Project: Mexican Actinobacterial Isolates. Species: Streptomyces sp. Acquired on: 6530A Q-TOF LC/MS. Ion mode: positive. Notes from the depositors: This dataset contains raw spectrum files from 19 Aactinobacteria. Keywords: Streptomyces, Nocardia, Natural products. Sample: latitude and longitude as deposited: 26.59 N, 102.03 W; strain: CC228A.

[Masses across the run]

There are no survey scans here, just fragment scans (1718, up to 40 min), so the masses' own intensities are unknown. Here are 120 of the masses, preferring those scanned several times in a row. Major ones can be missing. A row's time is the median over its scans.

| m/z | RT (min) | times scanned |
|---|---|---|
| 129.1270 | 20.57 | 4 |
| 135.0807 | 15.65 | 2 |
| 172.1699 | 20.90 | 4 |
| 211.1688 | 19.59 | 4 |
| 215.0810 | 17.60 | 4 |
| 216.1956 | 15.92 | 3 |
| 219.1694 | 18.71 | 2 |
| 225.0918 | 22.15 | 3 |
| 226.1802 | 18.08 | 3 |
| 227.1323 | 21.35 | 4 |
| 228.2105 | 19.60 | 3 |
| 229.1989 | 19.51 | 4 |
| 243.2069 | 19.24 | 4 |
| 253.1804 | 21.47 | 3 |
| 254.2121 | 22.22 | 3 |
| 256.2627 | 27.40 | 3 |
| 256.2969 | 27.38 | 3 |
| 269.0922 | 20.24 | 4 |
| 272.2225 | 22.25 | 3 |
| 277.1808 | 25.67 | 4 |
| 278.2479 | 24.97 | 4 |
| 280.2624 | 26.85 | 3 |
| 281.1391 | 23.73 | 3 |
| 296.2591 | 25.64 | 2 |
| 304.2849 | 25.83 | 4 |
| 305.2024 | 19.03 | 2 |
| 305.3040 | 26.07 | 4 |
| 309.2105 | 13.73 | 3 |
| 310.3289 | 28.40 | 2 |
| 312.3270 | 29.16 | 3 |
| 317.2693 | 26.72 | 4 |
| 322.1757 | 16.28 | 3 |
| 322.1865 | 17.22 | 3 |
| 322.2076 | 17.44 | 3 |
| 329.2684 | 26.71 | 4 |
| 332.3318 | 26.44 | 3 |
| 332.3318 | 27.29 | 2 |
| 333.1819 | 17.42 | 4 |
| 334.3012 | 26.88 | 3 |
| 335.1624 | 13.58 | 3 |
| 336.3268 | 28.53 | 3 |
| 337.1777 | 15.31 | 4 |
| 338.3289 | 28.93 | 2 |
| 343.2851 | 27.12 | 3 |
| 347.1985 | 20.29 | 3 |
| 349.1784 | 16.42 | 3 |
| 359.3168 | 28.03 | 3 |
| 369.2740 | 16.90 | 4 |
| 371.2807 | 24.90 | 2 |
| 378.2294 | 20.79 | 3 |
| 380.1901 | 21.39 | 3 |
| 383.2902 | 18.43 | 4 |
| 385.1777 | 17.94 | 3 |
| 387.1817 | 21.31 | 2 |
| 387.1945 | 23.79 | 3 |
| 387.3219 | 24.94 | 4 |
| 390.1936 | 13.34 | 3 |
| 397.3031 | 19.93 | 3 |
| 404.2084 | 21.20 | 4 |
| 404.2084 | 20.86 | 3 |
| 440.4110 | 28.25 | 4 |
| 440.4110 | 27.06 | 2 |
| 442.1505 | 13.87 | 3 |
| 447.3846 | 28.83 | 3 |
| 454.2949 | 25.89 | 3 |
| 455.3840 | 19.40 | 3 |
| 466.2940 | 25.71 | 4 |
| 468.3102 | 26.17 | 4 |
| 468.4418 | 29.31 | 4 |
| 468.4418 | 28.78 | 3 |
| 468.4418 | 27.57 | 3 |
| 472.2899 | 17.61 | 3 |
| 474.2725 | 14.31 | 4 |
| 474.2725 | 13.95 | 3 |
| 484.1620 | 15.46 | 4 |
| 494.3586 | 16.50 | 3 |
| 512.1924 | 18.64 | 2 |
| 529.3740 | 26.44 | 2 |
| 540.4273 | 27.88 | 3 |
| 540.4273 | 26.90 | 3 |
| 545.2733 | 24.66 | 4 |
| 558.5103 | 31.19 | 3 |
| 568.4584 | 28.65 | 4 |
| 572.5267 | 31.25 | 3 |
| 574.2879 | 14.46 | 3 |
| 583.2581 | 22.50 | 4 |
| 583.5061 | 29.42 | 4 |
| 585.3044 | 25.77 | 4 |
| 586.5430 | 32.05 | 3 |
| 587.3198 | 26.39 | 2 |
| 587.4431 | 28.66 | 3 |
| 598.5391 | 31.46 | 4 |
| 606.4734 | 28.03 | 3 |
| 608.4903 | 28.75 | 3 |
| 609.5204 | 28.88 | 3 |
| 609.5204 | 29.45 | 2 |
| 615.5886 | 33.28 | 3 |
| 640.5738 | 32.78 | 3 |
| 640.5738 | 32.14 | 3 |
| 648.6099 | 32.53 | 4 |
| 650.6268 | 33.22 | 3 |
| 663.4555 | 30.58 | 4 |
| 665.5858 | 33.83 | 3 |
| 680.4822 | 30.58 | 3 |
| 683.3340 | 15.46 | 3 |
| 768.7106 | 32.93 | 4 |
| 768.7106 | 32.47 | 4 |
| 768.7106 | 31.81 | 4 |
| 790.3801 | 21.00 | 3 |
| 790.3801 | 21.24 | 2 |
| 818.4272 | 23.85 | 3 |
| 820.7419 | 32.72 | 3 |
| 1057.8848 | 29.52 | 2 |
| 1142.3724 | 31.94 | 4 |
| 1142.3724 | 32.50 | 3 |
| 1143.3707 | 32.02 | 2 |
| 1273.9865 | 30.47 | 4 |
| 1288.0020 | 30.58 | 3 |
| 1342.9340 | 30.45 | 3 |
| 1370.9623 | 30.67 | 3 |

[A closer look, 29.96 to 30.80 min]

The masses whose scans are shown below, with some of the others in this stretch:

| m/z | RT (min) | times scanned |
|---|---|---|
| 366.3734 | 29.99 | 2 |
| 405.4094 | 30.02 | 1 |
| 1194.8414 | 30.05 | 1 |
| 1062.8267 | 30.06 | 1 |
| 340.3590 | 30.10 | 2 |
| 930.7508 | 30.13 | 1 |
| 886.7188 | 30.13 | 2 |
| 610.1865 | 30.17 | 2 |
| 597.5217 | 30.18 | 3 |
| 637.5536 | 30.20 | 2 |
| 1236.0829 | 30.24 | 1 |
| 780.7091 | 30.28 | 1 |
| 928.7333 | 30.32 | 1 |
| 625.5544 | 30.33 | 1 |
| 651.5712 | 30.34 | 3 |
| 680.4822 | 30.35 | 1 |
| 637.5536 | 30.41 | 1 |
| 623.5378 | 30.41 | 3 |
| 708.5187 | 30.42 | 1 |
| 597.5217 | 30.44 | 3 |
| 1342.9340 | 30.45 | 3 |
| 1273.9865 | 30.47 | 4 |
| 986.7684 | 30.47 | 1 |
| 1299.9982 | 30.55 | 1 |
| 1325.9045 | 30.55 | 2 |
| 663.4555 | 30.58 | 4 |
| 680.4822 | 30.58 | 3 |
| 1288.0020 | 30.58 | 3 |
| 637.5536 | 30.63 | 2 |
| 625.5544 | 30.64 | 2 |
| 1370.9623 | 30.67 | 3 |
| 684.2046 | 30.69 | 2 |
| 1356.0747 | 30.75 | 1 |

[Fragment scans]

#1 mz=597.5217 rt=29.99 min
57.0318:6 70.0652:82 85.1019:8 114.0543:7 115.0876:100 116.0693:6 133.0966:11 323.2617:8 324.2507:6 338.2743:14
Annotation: C35H69N2O5+; most likely C35H68N2O5 as [M+H]+. No structure assigned. Class: Carboxylic acids and derivatives.
Peaks: 57.0318 = C3H5O+; 70.0652 = C4H8N+; 85.1019 = C6H13+; 114.0543 = C5H8NO2+; 115.0876 = C5H11N2O+; 116.0693 = C5H10NO2+; 133.0966 = C5H13N2O2+; 324.2507 = C19H34NO3+
Candidates for C35H68N2O5 [M+H]+, with the chance of each: CCCCCCCCCCCCCCCC(=O)OC(CCCCCCCCCCC)CC(=O)NC(CCCN)C(=O)O (in silico): 0.17; CCCCCCCCCCCCCCCC(=O)OC(CCCCCC)CCCCCCC(=O)NC(CCCN)C(=O)O: 0.13; not listed: 0.70

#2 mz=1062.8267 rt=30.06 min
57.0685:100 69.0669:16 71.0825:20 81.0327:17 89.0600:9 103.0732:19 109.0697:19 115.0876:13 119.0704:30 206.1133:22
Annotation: Small ions: 115.0876 C5H11N2O+, 89.0600 C4H9O2+, 57.0685 C4H9+. No formula scored well. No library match.

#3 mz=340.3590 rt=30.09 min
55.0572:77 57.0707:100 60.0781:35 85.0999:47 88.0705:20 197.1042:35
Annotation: Small ions: 85.0999 C6H13+, 57.0707 C4H9+. No formula scored well. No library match.

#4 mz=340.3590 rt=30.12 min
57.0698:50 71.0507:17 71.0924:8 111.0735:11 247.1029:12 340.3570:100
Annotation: Ion formula probably C22H46NO+.
Peaks: 57.0698 = C4H9+; 71.0507 = C4H7O+; 340.3570 = C22H46NO+ precursor

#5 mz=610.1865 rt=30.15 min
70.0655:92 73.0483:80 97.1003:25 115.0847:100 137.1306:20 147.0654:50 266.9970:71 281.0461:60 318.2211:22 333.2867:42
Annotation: Small ions: 97.1003 C7H13+, 70.0655 C4H8N+. Commonly read as 70.0655 (proline immonium), though other structures fit. No formula scored well. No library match.

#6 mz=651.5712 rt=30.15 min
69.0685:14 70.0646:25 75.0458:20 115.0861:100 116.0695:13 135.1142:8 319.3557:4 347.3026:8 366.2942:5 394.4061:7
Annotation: Tentatively CCCCCCCCC=CCCCCCCCCCCCC(=O)OC(CCCCC)CCCCCC(=O)NC(CCCN)C(=O)O or a related isomer (C39H74N2O5, [M+H]+). Class: Carboxylic acids and derivatives.
Peaks: 69.0685 = C5H9+; 70.0646 = C4H8N+; 75.0458 = C3H7O2+; 115.0861 = C5H11N2O+; 116.0695 = C5H10NO2+; 135.1142 = C5H15N2O2+; 394.4061 = C26H52NO+

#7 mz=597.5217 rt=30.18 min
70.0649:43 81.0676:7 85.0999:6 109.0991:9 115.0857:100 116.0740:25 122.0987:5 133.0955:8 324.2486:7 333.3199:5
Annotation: Tentatively 5-amino-2-(9-undecanoyloxynonadecanoylamino)pentanoic acid, CCCCCCCCCCC(=O)OC(CCCCCCCCCC)CCCCCCCC(=O)NC(CCCN)C(=O)O or a related isomer (C35H68N2O5, [M+H]+). Class: Carboxylic acids and derivatives.
Peaks: 70.0649 = C4H8N+; 85.0999 = C6H13+; 115.0857 = C5H11N2O+; 133.0955 = C5H13N2O2+

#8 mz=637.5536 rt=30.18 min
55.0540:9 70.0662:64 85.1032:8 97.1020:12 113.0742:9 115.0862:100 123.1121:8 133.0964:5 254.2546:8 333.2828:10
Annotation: C38H73N2O5+; most likely C38H72N2O5 as [M+H]+. No structure assigned. Class: Carboxylic acids and derivatives.
Peaks: 55.0540 = C4H7+; 70.0662 = C4H8N+; 85.1032 = C6H13+; 97.1020 = C7H13+; 115.0862 = C5H11N2O+; 133.0964 = C5H13N2O2+; 333.2828 = C22H37O2+
Candidates for C38H72N2O5 [M+H]+, with the chance of each: CCCCCCCCC=CCCCCCCCC(=O)OC(CCCCCCC)CCCCCCC(=O)NC(CCCN)C(=O)O: 0.12; CCCCCCC=CCCCCCCCC(=O)OC(CCCCCCCC)CCCCCCCC(=O)NC(CCCN)C(=O)O: 0.04; CCCCCCCCC=CCCCCCCCC(=O)OC(CCCCCCCCCCCC)CC(=O)NC(CCCN)C(=O)O (in silico): 0.04; CCCCCCCCC=CCCCCCCCCCC(=O)OC(CCCCCC)CCCCCC(=O)NC(CCCN)C(=O)O: 0.03; not listed: 0.77

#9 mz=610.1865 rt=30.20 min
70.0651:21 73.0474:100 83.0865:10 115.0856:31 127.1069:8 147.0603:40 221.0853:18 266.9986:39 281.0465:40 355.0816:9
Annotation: Small ions: 115.0856 C5H11N2O+, 83.0865 C6H11+, 70.0651 C4H8N+. Commonly read as 70.0651 (proline immonium), though other structures fit. No formula scored well. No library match.

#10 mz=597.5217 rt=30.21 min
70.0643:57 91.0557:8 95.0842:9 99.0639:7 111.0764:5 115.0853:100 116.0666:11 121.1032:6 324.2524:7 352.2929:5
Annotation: C35H69N2O5+; most likely C35H68N2O5 as [M+H]+. No structure assigned. Class: Carboxylic acids and derivatives.
Peaks: 70.0643 = C4H8N+; 91.0557 = C7H7+; 95.0842 = C7H11+; 115.0853 = C5H11N2O+; 324.2524 = C19H34NO3+
Candidates for C35H68N2O5 [M+H]+, with the chance of each: CCCCCCCCCCCCCCCC(=O)OC(CCCCCCCCCCC)CC(=O)NC(CCCN)C(=O)O (in silico): 0.17; CCCCCCCCCCCCCCCC(=O)OC(CCCCCC)CCCCCCC(=O)NC(CCCN)C(=O)O: 0.13; not listed: 0.70

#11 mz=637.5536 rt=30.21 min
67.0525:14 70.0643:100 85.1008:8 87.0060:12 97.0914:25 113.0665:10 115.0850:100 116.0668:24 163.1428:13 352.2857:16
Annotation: C38H73N2O5+; most likely C38H72N2O5 as [M+H]+. No structure assigned. Class: Carboxylic acids and derivatives.
Peaks: 67.0525 = C5H7+; 70.0643 = C4H8N+; 85.1008 = C6H13+; 87.0060 = C3H3O3+; 115.0850 = C5H11N2O+; 163.1428 = C7H19N2O2+; 352.2857 = C21H38NO3+

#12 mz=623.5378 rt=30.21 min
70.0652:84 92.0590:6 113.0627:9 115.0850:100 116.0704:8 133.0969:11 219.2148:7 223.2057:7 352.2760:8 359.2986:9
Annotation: C37H71N2O5+; most likely C37H70N2O5 as [M+H]+. No structure assigned. Class: Carboxylic acids and derivatives. This scan alone may not settle the call.
Peaks: 70.0652 = C4H8N+; 115.0850 = C5H11N2O+; 116.0704 = C5H10NO2+; 133.0969 = C5H13N2O2+; 223.2057 = C15H27O+
Candidates for C37H70N2O5 [M+H]+, with the chance of each: CCCCCCC=CCCCCCCCCCC(=O)OC(CCCCCC)CCCCCCC(=O)NC(CCCN)C(=O)O (in silico): 0.08; CCCCCCCCC=CCCCCCCCC(=O)OC(CCCCCCCCCCC)CC(=O)NC(CCCN)C(=O)O (in silico): 0.04; not listed: 0.88

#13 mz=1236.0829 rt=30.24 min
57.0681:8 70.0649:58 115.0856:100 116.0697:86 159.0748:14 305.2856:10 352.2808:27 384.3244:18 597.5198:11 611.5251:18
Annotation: Small ions: 116.0697 C5H10NO2+, 115.0856 C5H11N2O+, 70.0649 C4H8N+, 57.0681 C4H9+. Commonly read as 70.0649 (proline immonium), though other structures fit. No formula scored well. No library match.

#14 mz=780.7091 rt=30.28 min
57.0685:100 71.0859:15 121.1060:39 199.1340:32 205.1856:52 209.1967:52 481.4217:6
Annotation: Ion formula probably C48H94NO6+.
Peaks: 57.0685 = C4H9+; 71.0859 = C5H11+; 199.1340 = C11H19O3+; 481.4217 = C30H57O4+
Candidates for C48H90O6 [M+NH4]+, with the chance of each: tris(11-methyldodecyl) cyclohexane-1,3,5-tricarboxylate, CC(C)CCCCCCCCCCOC(=O)C1CC(C(=O)OCCCCCCCCCCC(C)C)CC(C(=O)OCCCCCCCCCCC(C)C)C1: 0.11; not listed: 0.89

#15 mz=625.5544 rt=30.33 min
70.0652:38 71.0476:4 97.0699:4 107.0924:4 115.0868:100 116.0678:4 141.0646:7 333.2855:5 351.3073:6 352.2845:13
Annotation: C37H73N2O5+; most likely C37H72N2O5 as [M+H]+. No structure assigned. Class: Carboxylic acids and derivatives.
Peaks: 70.0652 = C4H8N+; 71.0476 = C4H7O+; 115.0868 = C5H11N2O+; 141.0646 = C6H9N2O2+; 352.2845 = C21H38NO3+
Candidates for C37H72N2O5 [M+H]+, with the chance of each: CCCCCCCCCCCCCCCC(=O)OC(CCCCCCCCCCCCC)CC(=O)NC(CCCN)C(=O)O: 0.20; CCCCCCCCCCCCCCCC(=O)OC(CCCCCCCC)CCCCCCC(=O)NC(CCCN)C(=O)O: 0.05; not listed: 0.75

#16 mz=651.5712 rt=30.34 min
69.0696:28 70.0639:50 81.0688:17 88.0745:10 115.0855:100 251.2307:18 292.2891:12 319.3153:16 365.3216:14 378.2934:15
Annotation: C39H75N2O5+; most likely C39H74N2O5 as [M+H]+. No structure assigned. This scan alone may not settle the call.
Peaks: 69.0696 = C5H9+; 70.0639 = C4H8N+; 81.0688 = C6H9+; 88.0745 = C4H10NO+; 115.0855 = C5H11N2O+
Candidates for C39H74N2O5 [M+H]+, with the chance of each: CCCCCCC=CCCCCCCCC(=O)OC(CCCCCCCCC)CCCCCCCC(=O)NC(CCCN)C(=O)O: 0.11; CCCCCCCCC=CCCCC(CCCCCCCC(=O)NC(CCCN)C(=O)O)OC(=O)CCCCCCCCCCC: 0.03; not listed: 0.86

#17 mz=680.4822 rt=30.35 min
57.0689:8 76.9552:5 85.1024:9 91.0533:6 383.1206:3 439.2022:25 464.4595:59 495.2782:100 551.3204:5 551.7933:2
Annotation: Small ions: 85.1024 C6H13+, 57.0689 C4H9+. No formula scored well. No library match.

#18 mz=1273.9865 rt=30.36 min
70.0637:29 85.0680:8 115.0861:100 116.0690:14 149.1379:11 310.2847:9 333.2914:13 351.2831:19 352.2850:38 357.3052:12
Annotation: Small ions: 116.0690 C5H10NO2+, 115.0861 C5H11N2O+, 70.0637 C4H8N+. Commonly read as 70.0637 (proline immonium), though other structures fit. No formula scored well. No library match.

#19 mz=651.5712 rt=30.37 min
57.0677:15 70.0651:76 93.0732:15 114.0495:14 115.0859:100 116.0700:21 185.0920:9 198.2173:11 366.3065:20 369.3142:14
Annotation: Small ions: 116.0700 C5H10NO2+, 115.0859 C5H11N2O+, 70.0651 C4H8N+. Commonly read as 70.0651 (proline immonium), though other structures fit. No formula scored well. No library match.

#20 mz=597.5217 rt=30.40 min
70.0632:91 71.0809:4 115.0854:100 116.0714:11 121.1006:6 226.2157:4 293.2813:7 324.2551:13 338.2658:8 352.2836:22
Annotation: C35H69N2O5+; most likely C35H68N2O5 as [M+H]+. No structure assigned. Class: Carboxylic acids and derivatives.
Peaks: 115.0854 = C5H11N2O+; 116.0714 = C5H10NO2+; 121.1006 = C9H13+; 226.2157 = C14H28NO+; 293.2813 = C20H37O+; 324.2551 = C19H34NO3+; 338.2658 = C20H36NO3+; 352.2836 = C21H38NO3+
Candidates for C35H68N2O5 [M+H]+, with the chance of each: CCCCCCCCCCCCCCCC(=O)OC(CCCCCCCCCCC)CC(=O)NC(CCCN)C(=O)O (in silico): 0.17; CCCCCCCCCCCCCCCC(=O)OC(CCCCCC)CCCCCCC(=O)NC(CCCN)C(=O)O: 0.13; not listed: 0.70

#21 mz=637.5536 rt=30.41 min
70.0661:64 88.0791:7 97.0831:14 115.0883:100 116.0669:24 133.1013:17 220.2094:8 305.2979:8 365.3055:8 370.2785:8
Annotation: C38H73N2O5+; most likely C38H72N2O5 as [M+H]+. No structure assigned. Class: Carboxylic acids and derivatives.
Peaks: 70.0661 = C4H8N+; 115.0883 = C5H11N2O+; 133.1013 = C10H13+; 305.2979 = C20H37N2+

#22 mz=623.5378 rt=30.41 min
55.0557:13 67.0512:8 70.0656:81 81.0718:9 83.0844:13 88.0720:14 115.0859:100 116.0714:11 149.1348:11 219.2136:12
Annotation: C37H71N2O5+; most likely C37H70N2O5 as [M+H]+. No structure assigned. Class: Carboxylic acids and derivatives.
Peaks: 55.0557 = C4H7+; 70.0656 = C4H8N+; 81.0718 = C6H9+; 83.0844 = C6H11+; 115.0859 = C5H11N2O+; 116.0714 = C5H10NO2+
Candidates for C37H70N2O5 [M+H]+, with the chance of each: CCCCCCC=CCCCCCCCCCC(=O)OC(CCCCCC)CCCCCCC(=O)NC(CCCN)C(=O)O (in silico): 0.09; CCCCCCCCC=CCCCCCCCC(=O)OC(CCCCCCCCCCC)CC(=O)NC(CCCN)C(=O)O (in silico): 0.04; not listed: 0.87

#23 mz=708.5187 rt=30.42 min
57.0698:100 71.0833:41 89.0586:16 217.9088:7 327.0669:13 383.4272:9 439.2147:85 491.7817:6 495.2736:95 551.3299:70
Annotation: Small ions: 89.0586 C4H9O2+, 57.0698 C4H9+. Commonly read as 89.0586 (polyethylene glycol unit), though other structures fit. Candidate ion formulas, none certain: C37H75NO9P+ 0.32. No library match.

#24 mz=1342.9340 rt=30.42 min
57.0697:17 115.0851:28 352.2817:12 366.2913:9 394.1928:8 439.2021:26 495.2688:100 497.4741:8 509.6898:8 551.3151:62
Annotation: Small ions: 115.0851 C5H11N2O+, 57.0697 C4H9+. No formula scored well. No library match.

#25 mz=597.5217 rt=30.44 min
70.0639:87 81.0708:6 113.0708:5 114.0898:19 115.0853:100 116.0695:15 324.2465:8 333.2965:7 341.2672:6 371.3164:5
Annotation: C35H69N2O5+; most likely C35H68N2O5 as [M+H]+. No structure assigned. Class: Carboxylic acids and derivatives.
Peaks: 70.0639 = C4H8N+; 81.0708 = C6H9+; 113.0708 = C5H9N2O+; 114.0898 = C6H12NO+; 115.0853 = C5H11N2O+; 116.0695 = C5H10NO2+; 333.2965 = C19H41O4+; 341.2672 = C20H37O4+; 371.3164 = C22H43O4+
Candidates for C35H68N2O5 [M+H]+, with the chance of each: CCCCCCCCCCCCCCCC(=O)OC(CCCCCCCCCCC)CC(=O)NC(CCCN)C(=O)O (in silico): 0.17; CCCCCCCCCCCCCCCC(=O)OC(CCCCCC)CCCCCCC(=O)NC(CCCN)C(=O)O: 0.13; not listed: 0.70

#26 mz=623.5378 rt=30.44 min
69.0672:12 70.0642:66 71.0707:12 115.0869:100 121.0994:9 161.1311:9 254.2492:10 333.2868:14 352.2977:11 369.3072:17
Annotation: C37H71N2O5+; most likely C37H70N2O5 as [M+H]+. No structure assigned. This scan alone may not settle the call.
Peaks: 70.0642 = C4H8N+; 115.0869 = C5H11N2O+; 121.0994 = C9H13+; 161.1311 = C12H17+; 254.2492 = C16H32NO+; 369.3072 = C21H41N2O3+
Candidates for C37H70N2O5 [M+H]+, with the chance of each: CCCCCCC=CCCCCCCCCCC(=O)OC(CCCCCC)CCCCCCC(=O)NC(CCCN)C(=O)O (in silico): 0.08; CCCCCCCCC=CCCCCCCCC(=O)OC(CCCCCCCCCCC)CC(=O)NC(CCCN)C(=O)O (in silico): 0.04; not listed: 0.88

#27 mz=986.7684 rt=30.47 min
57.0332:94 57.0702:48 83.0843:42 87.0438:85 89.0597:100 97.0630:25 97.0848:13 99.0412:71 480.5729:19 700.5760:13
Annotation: Small ions: 89.0597 C4H9O2+, 87.0438 C4H7O2+, 83.0843 C6H11+, 57.0702 C4H9+, 57.0332 C3H5O+. Commonly read as 89.0597 (polyethylene glycol unit), though other structures fit. No formula scored well. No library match.

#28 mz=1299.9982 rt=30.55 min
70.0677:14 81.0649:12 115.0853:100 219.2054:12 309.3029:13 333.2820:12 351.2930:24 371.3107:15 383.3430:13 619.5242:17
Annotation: Small ions: 115.0853 C5H11N2O+. No formula scored well. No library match.

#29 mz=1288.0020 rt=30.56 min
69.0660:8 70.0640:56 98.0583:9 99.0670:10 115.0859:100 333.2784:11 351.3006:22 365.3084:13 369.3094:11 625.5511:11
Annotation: Small ions: 115.0859 C5H11N2O+, 70.0640 C4H8N+. Commonly read as 70.0640 (proline immonium), though other structures fit. No formula scored well. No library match.

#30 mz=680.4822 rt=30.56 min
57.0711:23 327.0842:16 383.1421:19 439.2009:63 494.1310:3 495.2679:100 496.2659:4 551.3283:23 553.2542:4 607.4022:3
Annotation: Ion formula probably C42H67NO4P+.
Peaks: 57.0711 = C4H9+; 383.1421 = C22H24O4P+; 439.2009 = C26H32O4P+; 495.2679 = C30H40O4P+; 496.2659 = C29H39NO4P+; 551.3283 = C34H48O4P+

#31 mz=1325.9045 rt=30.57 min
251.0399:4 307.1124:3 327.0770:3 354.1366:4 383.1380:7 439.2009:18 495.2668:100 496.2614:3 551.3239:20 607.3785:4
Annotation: [2M+H]+ of C42H63O4P, probably Tris(2,4-di-tert-butylphenyl)phosphate, CC(C)(C)c1ccc(OP(=O)(Oc2ccc(C(C)(C)C)cc2C(C)(C)C)Oc2ccc(C(C)(C)C)cc2C(C)(C)C)c(C(C)(C)C)c1. Class: Organic phosphoric acids and derivatives. This ion alone may not settle the call.

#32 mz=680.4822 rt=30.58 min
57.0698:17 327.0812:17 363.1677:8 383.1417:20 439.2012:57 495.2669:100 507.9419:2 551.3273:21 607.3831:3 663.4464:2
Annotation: Elutes with scan 31, and the two masses fit one molecule, C42H63O4P, as [2M+H]+ there and [M+NH4]+ here. That would make the ion C42H67NO4P+.
Peaks: 57.0698 = C4H9+; 383.1417 = C22H24O4P+; 439.2012 = C26H32O4P+; 495.2669 = C30H40O4P+; 551.3273 = C34H48O4P+

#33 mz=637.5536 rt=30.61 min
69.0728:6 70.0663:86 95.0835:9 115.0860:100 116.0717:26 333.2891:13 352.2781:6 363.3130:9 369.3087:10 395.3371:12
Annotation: C38H73N2O5+; most likely C38H72N2O5 as [M+H]+. No structure assigned.
Peaks: 70.0663 = C4H8N+; 115.0860 = C5H11N2O+; 116.0717 = C5H10NO2+; 333.2891 = C21H37N2O+; 363.3130 = C20H43O5+; 369.3087 = C21H41N2O3+

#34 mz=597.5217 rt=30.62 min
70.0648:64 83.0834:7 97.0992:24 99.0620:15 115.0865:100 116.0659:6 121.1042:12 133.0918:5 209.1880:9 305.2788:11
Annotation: C35H69N2O5+; most likely C35H68N2O5 as [M+H]+. No structure assigned. Class: Carboxylic acids and derivatives.
Peaks: 70.0648 = C4H8N+; 115.0865 = C5H11N2O+; 209.1880 = C14H25O+; 305.2788 = C16H37N2O3+
Candidates for C35H68N2O5 [M+H]+, with the chance of each: CCCCCCCCCCCCCCCC(=O)OC(CCCCCCCCCCC)CC(=O)NC(CCCN)C(=O)O (in silico): 0.17; CCCCCCCCCCCCCCCC(=O)OC(CCCCCC)CCCCCCC(=O)NC(CCCN)C(=O)O: 0.13; not listed: 0.70

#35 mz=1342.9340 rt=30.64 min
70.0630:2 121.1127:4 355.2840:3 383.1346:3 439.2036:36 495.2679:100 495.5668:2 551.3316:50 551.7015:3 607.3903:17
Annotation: [2M+NH4]+ of C42H63O4P, probably Tris(2,4-di-tert-butylphenyl)phosphate, CC(C)(C)c1ccc(OP(=O)(Oc2ccc(C(C)(C)C)cc2C(C)(C)C)Oc2ccc(C(C)(C)C)cc2C(C)(C)C)c(C(C)(C)C)c1. Class: Organic phosphoric acids and derivatives. This ion alone may not settle the call.

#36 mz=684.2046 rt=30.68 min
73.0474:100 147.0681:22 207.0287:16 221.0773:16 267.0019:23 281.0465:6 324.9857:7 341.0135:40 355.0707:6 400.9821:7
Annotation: Likely siloxane background ion.

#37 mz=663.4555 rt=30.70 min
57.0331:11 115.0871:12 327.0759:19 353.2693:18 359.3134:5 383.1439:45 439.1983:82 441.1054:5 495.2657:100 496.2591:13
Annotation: Elutes with scan 31, and together they fit one molecule, C42H63O4P, as [2M+H]+ there and [M+H]+ here. From this scan alone: Small ions: 115.0871 C5H11N2O+, 57.0331 C3H5O+. No formula scored well. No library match.

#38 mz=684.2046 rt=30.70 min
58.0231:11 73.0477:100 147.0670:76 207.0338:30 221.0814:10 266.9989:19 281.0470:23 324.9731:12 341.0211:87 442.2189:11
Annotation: Likely siloxane background ion.

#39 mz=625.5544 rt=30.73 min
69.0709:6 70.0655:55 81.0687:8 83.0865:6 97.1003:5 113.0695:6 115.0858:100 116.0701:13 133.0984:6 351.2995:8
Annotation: C37H73N2O5+; most likely C37H72N2O5 as [M+H]+. No structure assigned. Class: Carboxylic acids and derivatives.
Peaks: 69.0709 = C5H9+; 70.0655 = C4H8N+; 81.0687 = C6H9+; 83.0865 = C6H11+; 97.1003 = C7H13+; 113.0695 = C5H9N2O+; 115.0858 = C5H11N2O+; 116.0701 = C5H10NO2+; 133.0984 = C5H13N2O2+; 351.2995 = C21H39N2O2+
Candidates for C37H72N2O5 [M+H]+, with the chance of each: Ornithine-containing lipid, CC(C)CCCCCCCCCCCC(=O)OC(CCCCCCCCCCCC(C)C)CC(=O)NC(CCCN)C(=O)O: 0.13; not listed: 0.87

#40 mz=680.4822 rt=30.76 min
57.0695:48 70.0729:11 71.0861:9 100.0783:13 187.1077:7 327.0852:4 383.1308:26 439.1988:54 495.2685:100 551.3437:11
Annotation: Comes out with scan 31, and the two masses fit one molecule, C42H63O4P, as [2M+H]+ there and [M+NH4]+ here. [M+NH4]+ of C42H63O4P, probably Tris(2,4-di-tert-butylphenyl)phosphate, CC(C)(C)c1ccc(OP(=O)(Oc2ccc(C(C)(C)C)cc2C(C)(C)C)Oc2ccc(C(C)(C)C)cc2C(C)(C)C)c(C(C)(C)C)c1. Class: Organic phosphoric acids and derivatives. This scan alone may not settle the call.
Peaks: 57.0695 = C4H9+; 71.0861 = C5H11+; 439.1988 = C26H32O4P+; 495.2685 = C30H40O4P+
Candidates for C42H63O4P [M+NH4]+, with the chance of each: Tris(2,4-di-tert-butylphenyl)phosphate, CC(C)(C)c1ccc(OP(=O)(Oc2ccc(C(C)(C)C)cc2C(C)(C)C)Oc2ccc(C(C)(C)C)cc2C(C)(C)C)c(C(C)(C)C)c1: 0.78; not listed: 0.22

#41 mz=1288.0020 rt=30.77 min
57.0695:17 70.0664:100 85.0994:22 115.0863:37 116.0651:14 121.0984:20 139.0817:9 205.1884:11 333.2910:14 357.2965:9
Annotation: Small ions: 115.0863 C5H11N2O+, 85.0994 C6H13+, 70.0664 C4H8N+, 57.0695 C4H9+. Commonly read as 70.0664 (proline immonium), though other structures fit. No formula scored well. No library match.

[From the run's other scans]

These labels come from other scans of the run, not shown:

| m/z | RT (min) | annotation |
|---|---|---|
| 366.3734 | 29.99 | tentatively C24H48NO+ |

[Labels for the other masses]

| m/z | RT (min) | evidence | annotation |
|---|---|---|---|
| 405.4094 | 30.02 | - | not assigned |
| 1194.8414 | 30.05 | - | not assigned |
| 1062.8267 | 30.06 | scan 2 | not assigned |
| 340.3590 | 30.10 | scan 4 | tentatively C22H46NO+ |
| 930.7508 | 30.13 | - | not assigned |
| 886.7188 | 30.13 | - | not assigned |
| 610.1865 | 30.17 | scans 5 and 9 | not assigned |
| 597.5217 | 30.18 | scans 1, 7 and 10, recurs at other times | tentatively 5-amino-2-(9-undecanoyloxynonadecanoylamino)pentanoic acid or an isomer, C35H68N2O5 [M+H]+ (perhaps background, or a peak's tail) |
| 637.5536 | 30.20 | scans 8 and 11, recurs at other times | probably C38H72N2O5 [M+H]+ (perhaps background, or a peak's tail) |
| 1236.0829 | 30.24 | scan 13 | not assigned |
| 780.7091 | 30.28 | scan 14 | tentatively C48H94NO6+ |
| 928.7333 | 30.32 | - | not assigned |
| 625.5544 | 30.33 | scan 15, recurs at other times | probably C37H72N2O5 [M+H]+ (perhaps background, or a peak's tail) |
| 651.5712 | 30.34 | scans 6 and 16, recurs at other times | tentatively CCCCCCCCC=CCCCCCCCCCCCC(=O)OC(CCCCC)CCCCCC(=O)NC(CCCN)C(=O)O or an isomer, C39H74N2O5 [M+H]+ (perhaps background, or a peak's tail) |
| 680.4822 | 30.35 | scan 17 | not assigned |
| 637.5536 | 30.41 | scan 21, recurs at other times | probably C38H72N2O5 [M+H]+ (perhaps background, or a peak's tail) |
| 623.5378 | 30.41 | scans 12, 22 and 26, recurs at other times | probably C37H70N2O5 [M+H]+ (perhaps background, or a peak's tail) |
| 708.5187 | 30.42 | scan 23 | not assigned |
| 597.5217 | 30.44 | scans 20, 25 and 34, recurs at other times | probably C35H68N2O5 [M+H]+ (perhaps background, or a peak's tail) |
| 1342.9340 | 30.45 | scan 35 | likely Tris(2,4-di-tert-butylphenyl)phosphate, C42H63O4P [2M+NH4]+, usually a lab contaminant |
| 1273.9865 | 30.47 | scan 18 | not assigned |
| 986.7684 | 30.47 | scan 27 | not assigned |
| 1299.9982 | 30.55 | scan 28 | not assigned |
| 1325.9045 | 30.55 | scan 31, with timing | probably [2M+H]+ of the molecule that gives 680.4822 (likely Tris(2,4-di-tert-butylphenyl)phosphate), usually a lab contaminant |
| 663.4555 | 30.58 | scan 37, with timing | probably [M+H]+ of the molecule that gives 680.4822 (likely Tris(2,4-di-tert-butylphenyl)phosphate), usually a lab contaminant |
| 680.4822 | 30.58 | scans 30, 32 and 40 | likely Tris(2,4-di-tert-butylphenyl)phosphate, C42H63O4P [M+NH4]+, usually a lab contaminant |
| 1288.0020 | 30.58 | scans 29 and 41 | not assigned |
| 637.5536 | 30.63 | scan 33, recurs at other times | probably C38H72N2O5 [M+H]+ (perhaps background, or a peak's tail) |
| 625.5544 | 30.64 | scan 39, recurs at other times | probably C37H72N2O5 [M+H]+ (perhaps background, or a peak's tail) |
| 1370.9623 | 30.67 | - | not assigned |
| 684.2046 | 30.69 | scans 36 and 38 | probably a siloxane background ion |
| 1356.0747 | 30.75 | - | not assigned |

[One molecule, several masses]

- At 30.58 min, 3 masses probably come from one molecule, likely Tris(2,4-di-tert-butylphenyl)phosphate (C42H63O4P), usually a lab contaminant: 680.4822 [M+NH4]+, 663.4555 [M+H]+ and 1325.9045 [2M+H]+.